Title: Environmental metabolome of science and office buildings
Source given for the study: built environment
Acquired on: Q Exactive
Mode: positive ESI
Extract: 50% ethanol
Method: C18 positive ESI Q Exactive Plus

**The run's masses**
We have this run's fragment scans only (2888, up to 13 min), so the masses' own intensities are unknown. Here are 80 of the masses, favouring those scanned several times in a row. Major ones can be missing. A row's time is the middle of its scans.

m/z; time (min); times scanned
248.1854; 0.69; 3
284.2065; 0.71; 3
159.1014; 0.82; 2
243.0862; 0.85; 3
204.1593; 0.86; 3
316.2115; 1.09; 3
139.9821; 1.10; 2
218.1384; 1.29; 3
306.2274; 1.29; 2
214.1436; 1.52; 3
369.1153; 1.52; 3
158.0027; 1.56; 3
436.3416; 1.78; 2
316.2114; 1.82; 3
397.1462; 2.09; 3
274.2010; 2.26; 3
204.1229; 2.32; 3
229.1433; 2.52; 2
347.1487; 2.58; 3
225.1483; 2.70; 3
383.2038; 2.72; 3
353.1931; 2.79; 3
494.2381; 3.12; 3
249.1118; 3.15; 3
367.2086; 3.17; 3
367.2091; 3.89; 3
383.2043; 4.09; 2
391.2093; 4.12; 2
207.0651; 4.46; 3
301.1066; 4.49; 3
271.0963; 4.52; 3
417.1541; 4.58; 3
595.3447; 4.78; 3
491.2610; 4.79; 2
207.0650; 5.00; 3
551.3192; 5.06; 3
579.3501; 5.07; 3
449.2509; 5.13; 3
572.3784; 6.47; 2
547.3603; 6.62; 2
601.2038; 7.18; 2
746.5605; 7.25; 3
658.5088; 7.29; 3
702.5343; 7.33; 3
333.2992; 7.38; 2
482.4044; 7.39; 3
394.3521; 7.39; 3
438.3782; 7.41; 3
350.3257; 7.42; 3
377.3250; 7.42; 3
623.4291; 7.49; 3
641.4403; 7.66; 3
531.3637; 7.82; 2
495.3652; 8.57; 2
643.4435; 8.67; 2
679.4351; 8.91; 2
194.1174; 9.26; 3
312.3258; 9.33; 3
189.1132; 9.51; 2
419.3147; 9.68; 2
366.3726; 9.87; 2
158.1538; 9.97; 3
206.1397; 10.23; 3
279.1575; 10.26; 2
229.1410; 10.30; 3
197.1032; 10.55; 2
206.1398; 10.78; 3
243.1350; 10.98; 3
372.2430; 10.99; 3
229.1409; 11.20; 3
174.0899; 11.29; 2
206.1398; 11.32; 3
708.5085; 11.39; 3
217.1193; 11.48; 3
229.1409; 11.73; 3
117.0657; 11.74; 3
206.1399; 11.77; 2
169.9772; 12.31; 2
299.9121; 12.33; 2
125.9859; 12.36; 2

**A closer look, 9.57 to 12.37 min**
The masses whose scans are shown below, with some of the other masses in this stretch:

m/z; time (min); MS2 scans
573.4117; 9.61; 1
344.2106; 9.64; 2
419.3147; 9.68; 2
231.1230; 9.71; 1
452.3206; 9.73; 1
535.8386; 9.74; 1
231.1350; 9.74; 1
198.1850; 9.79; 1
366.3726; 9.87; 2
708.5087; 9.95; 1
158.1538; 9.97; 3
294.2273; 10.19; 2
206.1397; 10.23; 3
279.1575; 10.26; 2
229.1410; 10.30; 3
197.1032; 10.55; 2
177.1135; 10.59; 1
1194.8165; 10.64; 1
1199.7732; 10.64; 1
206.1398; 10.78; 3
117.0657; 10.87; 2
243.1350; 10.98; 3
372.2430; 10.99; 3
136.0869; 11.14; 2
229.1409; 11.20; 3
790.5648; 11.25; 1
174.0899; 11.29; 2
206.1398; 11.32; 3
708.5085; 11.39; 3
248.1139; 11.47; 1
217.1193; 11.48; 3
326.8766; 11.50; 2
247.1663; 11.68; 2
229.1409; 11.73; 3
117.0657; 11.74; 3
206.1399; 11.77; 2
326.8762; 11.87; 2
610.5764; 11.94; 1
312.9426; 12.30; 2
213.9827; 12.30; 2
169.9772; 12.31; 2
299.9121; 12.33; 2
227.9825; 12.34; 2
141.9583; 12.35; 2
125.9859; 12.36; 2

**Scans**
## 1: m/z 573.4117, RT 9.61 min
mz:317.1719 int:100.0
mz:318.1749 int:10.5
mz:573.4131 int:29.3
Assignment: Ion C33H58NaO6+, likely [M+Na]+ of C33H58O6; structure open.
Peak formulas, by exact mass: 573.4131 = C33H58NaO6+ (precursor); 317.1719 = C17H26NaO4+

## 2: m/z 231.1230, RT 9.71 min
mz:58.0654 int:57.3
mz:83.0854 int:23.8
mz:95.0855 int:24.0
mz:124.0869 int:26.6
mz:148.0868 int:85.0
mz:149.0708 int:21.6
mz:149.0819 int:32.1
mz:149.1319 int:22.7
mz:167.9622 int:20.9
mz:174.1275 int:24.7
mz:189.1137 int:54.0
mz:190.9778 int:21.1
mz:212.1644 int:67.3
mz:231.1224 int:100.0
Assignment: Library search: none. No confident formula. Small ions: 149.0819 C7H9N4+, 148.0868 C8H10N3+, 124.0869 C6H10N3+, 95.0855 C7H11+, 83.0854 C6H11+, 58.0654 C3H8N+.

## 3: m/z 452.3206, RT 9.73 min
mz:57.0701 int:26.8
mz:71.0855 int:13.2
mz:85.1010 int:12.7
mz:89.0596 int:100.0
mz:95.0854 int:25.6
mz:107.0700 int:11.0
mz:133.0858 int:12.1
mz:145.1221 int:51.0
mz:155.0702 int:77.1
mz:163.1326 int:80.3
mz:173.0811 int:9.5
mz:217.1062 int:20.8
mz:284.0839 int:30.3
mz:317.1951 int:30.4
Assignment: Tentatively Bis[2-(2-butoxyethoxy)ethyl] hexandioate, CCCCOCCOCCOC(=O)CCCCC(=O)OCCOCCOCCCC (C22H42O8, [M+NH4]+).
Peak formulas, by exact mass: 217.1062 = C10H17O5+; 173.0811 = C8H13O4+; 163.1326 = C8H19O3+; 155.0702 = C8H11O3+; 145.1221 = C8H17O2+; 133.0858 = C6H13O3+; 107.0700 = C4H11O3+; 95.0854 = C7H11+; 89.0596 = C4H9O2+; 85.1010 = C6H13+; 71.0855 = C5H11+; 57.0701 = C4H9+
Ranked candidates for C22H42O8 [M+NH4]+: Bis[2-(2-butoxyethoxy)ethyl] hexandioate, CCCCOCCOCCOC(=O)CCCCC(=O)OCCOCCOCCCC (0.69); other (0.31)

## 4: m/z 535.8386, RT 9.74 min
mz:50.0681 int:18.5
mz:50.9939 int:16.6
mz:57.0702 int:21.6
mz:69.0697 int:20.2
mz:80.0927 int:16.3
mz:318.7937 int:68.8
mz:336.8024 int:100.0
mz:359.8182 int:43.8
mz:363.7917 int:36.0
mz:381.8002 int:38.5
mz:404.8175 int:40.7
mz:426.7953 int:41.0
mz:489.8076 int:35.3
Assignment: Reads as inorganic or metal-containing ion.

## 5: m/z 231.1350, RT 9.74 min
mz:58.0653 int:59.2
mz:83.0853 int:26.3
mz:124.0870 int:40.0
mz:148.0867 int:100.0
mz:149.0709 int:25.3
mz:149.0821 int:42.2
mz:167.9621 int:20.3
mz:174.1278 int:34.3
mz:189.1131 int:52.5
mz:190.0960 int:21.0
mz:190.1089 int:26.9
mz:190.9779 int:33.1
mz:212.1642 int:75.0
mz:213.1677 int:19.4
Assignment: Ion formula C11H15N6+; adduct and structure open. Another ion of the same compound would help confirm this.
Peak formulas, by exact mass: 190.1089 = C9H12N5+ (C2H3N lost); 190.0960 = C8H10N6+•; 189.1131 = C10H13N4+ (CH2N2 lost); 149.0821 = C7H9N4+ (C4H6N2 lost); 148.0867 = C8H10N3+ (C3H5N3 lost); 124.0870 = C6H10N3+; 83.0853 = C6H11+; 58.0653 = C3H8N+

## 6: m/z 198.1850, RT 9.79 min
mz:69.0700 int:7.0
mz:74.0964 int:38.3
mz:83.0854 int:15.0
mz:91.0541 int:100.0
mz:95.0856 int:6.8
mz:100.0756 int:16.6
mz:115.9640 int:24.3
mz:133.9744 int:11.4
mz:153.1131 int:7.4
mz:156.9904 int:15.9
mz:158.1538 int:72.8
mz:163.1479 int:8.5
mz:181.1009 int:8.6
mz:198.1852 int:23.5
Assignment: Ion formula C12H24NO+; adduct and structure open.
Peak formulas, by exact mass: 198.1852 = C12H24NO+ (precursor); 163.1479 = C12H19+ (H2O + NH3 lost); 158.1538 = C9H20NO+ (C3H4 lost); 100.0756 = C5H10NO+ (C7H14 lost); 95.0856 = C7H11+; 91.0541 = C7H7+; 83.0854 = C6H11+; 74.0964 = C4H12N+; 69.0700 = C5H9+

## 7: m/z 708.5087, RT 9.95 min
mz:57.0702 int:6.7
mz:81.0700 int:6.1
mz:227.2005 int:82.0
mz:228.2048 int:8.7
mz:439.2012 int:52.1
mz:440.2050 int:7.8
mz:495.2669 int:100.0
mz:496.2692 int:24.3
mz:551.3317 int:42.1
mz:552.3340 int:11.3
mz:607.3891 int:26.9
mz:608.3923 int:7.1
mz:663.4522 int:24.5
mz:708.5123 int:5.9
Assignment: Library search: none. No confident formula. Losses from the precursor: C2H7N to 663.4522. Small ions: 81.0700 C6H9+, 57.0702 C4H9+.

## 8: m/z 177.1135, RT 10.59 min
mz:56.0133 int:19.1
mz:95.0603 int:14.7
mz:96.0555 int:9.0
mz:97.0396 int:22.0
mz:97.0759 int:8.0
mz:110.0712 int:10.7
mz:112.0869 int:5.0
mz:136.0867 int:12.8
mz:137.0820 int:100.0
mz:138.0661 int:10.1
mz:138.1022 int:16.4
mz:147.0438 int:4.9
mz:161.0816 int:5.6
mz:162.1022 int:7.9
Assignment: Ion formula C9H13N4+; adduct and structure open. Possibly formed in the source.
Peak formulas, by exact mass: 161.0816 = C8H9N4+ (CH4 lost); 138.1022 = C7H12N3+ (C2HN lost); 137.0820 = C6H9N4+ (C3H4 lost); 136.0867 = C7H10N3+ (C2H3N lost); 112.0869 = C5H10N3+ (C4H3N lost); 110.0712 = C5H8N3+ (C4H5N lost); 97.0759 = C5H9N2+ (C4H4N2 lost); 96.0555 = C4H6N3+ (C5H7N lost); 95.0603 = C5H7N2+ (C4H6N2 lost)

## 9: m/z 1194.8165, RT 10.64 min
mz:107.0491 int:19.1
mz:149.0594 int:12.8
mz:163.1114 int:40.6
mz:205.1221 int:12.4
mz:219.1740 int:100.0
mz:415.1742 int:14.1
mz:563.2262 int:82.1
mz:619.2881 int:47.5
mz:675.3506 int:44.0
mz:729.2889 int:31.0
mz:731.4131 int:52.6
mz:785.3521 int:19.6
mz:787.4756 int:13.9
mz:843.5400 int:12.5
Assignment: [M+NH4]+ of C73H108O12, probably Antioxidant 1010, CC(C)(C)c1cc(CCC(=O)OCC(COC(=O)CCc2cc(C(C)(C)C)c(O)c(C(C)(C)C)c2)(COC(=O)CCc2cc(C(C)(C)C)c(O)c(C(C)(C)C)c2)COC(=O)CCc2cc(C(C)(C)C)c(O)c(C(C)(C)C)c2)cc(C(C)(C)C)c1O.
Peak formulas, by exact mass: 843.5400 = C52H75O9+; 787.4756 = C48H67O9+; 785.3521 = C45H53O12+; 731.4131 = C44H59O9+; 729.2889 = C41H45O12+; 675.3506 = C40H51O9+; 415.1742 = C23H27O7+; 219.1740 = C15H23O+ (*Cc1cc(C(C)(C)C)c(O)c(C(C)(C)C)c1); 205.1221 = C13H17O2+; 163.1114 = C11H15O+; 149.0594 = C9H9O2+; 107.0491 = C7H7O+ hydroxybenzyl
Ranked candidates for C73H108O12 [M+NH4]+: Antioxidant 1010, CC(C)(C)c1cc(CCC(=O)OCC(COC(=O)CCc2cc(C(C)(C)C)c(O)c(C(C)(C)C)c2)(COC(=O)CCc2cc(C(C)(C)C)c(O)c(C(C)(C)C)c2)COC(=O)CCc2cc(C(C)(C)C)c(O)c(C(C)(C)C)c2)cc(C(C)(C)C)c1O (0.84); other (0.16)

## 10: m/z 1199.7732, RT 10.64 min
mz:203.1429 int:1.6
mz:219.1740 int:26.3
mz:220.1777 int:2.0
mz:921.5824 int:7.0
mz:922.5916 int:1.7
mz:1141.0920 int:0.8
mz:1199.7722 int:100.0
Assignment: Comes out with scan 9, and the two masses fit one molecule, C73H108O12, as [M+NH4]+ there and [M+Na]+ here. C73H108O12, seen as [M+Na]+; assigned to Antioxidant 1010, CC(C)(C)c1cc(CCC(=O)OCC(COC(=O)CCc2cc(C(C)(C)C)c(O)c(C(C)(C)C)c2)(COC(=O)CCc2cc(C(C)(C)C)c(O)c(C(C)(C)C)c2)COC(=O)CCc2cc(C(C)(C)C)c(O)c(C(C)(C)C)c2)cc(C(C)(C)C)c1O.
Peak formulas, by exact mass: 1199.7722 = C73H108NaO12+ (precursor); 921.5824 = C56H82NaO9+; 219.1740 = C15H23O+ (*Cc1cc(C(C)(C)C)c(O)c(C(C)(C)C)c1); 203.1429 = C14H19O+
Ranked candidates for C73H108O12 [M+Na]+: Antioxidant 1010, CC(C)(C)c1cc(CCC(=O)OCC(COC(=O)CCc2cc(C(C)(C)C)c(O)c(C(C)(C)C)c2)(COC(=O)CCc2cc(C(C)(C)C)c(O)c(C(C)(C)C)c2)COC(=O)CCc2cc(C(C)(C)C)c(O)c(C(C)(C)C)c2)cc(C(C)(C)C)c1O (0.95); other (0.05)

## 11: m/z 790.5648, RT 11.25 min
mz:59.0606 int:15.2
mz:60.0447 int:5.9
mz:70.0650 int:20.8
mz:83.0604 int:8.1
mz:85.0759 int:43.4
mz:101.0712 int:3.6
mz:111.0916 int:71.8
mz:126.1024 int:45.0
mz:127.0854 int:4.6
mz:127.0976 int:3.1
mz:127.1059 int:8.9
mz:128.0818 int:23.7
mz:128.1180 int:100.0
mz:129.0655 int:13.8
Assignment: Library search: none. No confident formula. Small ions: 129.0655 C5H9N2O2+, 128.1180 C6H14N3+, 128.0818 C5H10N3O+, 126.1024 C6H12N3+, 111.0916 C6H11N2+, 85.0759 C4H9N2+, 83.0604 C4H7N2+, 70.0650 C4H8N+, 60.0447 C2H6NO+, 59.0606 C2H7N2+.

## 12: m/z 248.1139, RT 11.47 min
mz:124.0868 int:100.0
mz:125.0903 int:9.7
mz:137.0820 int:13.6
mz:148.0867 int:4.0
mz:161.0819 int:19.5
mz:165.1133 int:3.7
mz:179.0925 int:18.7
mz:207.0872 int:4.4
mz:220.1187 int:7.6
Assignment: Ion formula probably C11H14N5O2+.
Peak formulas, by exact mass: 220.1187 = C10H14N5O+ (CO lost); 207.0872 = C9H11N4O2+ (C2H3N lost); 179.0925 = C8H11N4O+ (C3H3NO lost); 161.0819 = C8H9N4+ (C3H5NO2 lost); 137.0820 = C6H9N4+; 124.0868 = C6H10N3+

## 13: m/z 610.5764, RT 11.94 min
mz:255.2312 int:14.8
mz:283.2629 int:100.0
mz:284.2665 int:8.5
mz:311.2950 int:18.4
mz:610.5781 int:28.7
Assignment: Ion formula probably C38H76NO4+.
Peak formulas, by exact mass: 610.5781 = C38H76NO4+ (precursor); 311.2950 = C20H39O2+; 283.2629 = C18H35O2+; 255.2312 = C16H31O2+
Ranked candidates for C38H76NO4 [M]+: bis(2-hexadecanoyloxyethyl)-dimethylazanium, CCCCCCCCCCCCCCCC(=O)OCC[N+](C)(C)CCOC(=O)CCCCCCCCCCCCCCC (0.20); other (0.80)

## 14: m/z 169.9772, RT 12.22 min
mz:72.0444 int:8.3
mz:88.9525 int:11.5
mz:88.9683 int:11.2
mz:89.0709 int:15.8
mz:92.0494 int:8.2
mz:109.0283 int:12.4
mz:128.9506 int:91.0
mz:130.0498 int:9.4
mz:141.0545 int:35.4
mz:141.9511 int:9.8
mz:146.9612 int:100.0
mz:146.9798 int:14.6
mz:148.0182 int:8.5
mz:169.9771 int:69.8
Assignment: Reads as iron adduct ion (FeC4H6N2O2+).

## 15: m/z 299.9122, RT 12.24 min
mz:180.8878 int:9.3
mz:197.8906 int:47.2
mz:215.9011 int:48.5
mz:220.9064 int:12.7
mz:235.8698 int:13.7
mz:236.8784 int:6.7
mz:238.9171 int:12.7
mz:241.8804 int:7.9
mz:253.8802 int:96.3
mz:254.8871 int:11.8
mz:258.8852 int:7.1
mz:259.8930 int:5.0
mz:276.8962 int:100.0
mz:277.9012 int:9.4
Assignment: Reads as inorganic or metal-containing ion.

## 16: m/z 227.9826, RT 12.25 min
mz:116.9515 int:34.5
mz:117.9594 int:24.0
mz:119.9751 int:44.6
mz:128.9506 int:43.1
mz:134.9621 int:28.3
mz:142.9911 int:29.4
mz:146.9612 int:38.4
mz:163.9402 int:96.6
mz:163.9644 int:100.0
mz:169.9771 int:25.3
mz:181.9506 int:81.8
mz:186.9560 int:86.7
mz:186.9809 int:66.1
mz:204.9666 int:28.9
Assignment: Reads as inorganic or metal-containing ion.

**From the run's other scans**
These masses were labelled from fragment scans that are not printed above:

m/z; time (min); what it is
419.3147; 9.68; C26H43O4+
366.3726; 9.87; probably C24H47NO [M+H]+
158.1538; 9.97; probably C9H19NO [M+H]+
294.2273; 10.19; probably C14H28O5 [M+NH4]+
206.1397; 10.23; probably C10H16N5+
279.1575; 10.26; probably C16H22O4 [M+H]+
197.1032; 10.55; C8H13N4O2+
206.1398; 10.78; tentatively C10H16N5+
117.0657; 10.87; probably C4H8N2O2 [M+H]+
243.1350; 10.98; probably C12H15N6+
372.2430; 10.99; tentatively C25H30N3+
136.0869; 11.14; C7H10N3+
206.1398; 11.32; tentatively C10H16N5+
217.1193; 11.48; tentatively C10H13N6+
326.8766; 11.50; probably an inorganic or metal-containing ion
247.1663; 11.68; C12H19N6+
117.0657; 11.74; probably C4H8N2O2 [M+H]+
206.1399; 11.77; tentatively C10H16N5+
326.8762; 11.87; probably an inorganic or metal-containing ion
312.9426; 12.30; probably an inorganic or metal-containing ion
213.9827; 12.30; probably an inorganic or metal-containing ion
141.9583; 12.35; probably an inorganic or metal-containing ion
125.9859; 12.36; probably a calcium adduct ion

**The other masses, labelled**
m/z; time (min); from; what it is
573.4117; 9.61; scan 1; probably C33H58O6 [M+Na]+
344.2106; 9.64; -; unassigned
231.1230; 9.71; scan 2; unassigned
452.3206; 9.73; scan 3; tentatively Bis[2-(2-butoxyethoxy)ethyl] hexandioate, C22H42O8 [M+NH4]+, usually a lab contaminant
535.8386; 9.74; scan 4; probably an inorganic or metal-containing ion
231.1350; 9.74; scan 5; probably C11H15N6+
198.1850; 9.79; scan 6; C12H24NO+
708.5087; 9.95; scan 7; unassigned
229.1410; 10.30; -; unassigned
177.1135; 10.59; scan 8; probably C9H13N4+
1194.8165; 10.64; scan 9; likely Antioxidant 1010, C73H108O12 [M+NH4]+, usually a lab contaminant
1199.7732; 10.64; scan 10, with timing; probably [M+Na]+ of the molecule that gives 1194.8165 (likely Antioxidant 1010), usually a lab contaminant
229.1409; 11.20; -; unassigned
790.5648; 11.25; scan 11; unassigned
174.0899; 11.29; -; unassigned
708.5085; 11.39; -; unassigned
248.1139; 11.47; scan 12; tentatively C11H14N5O2+
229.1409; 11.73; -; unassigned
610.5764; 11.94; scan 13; tentatively C38H76NO4+
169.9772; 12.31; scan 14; probably an iron adduct ion
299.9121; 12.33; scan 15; probably an inorganic or metal-containing ion
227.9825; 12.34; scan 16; probably an inorganic or metal-containing ion

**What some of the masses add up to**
- At 10.64 min, 2 masses probably come from one molecule, likely Antioxidant 1010 (C73H108O12), usually a lab contaminant: 1194.8165 [M+NH4]+ and 1199.7732 [M+Na]+.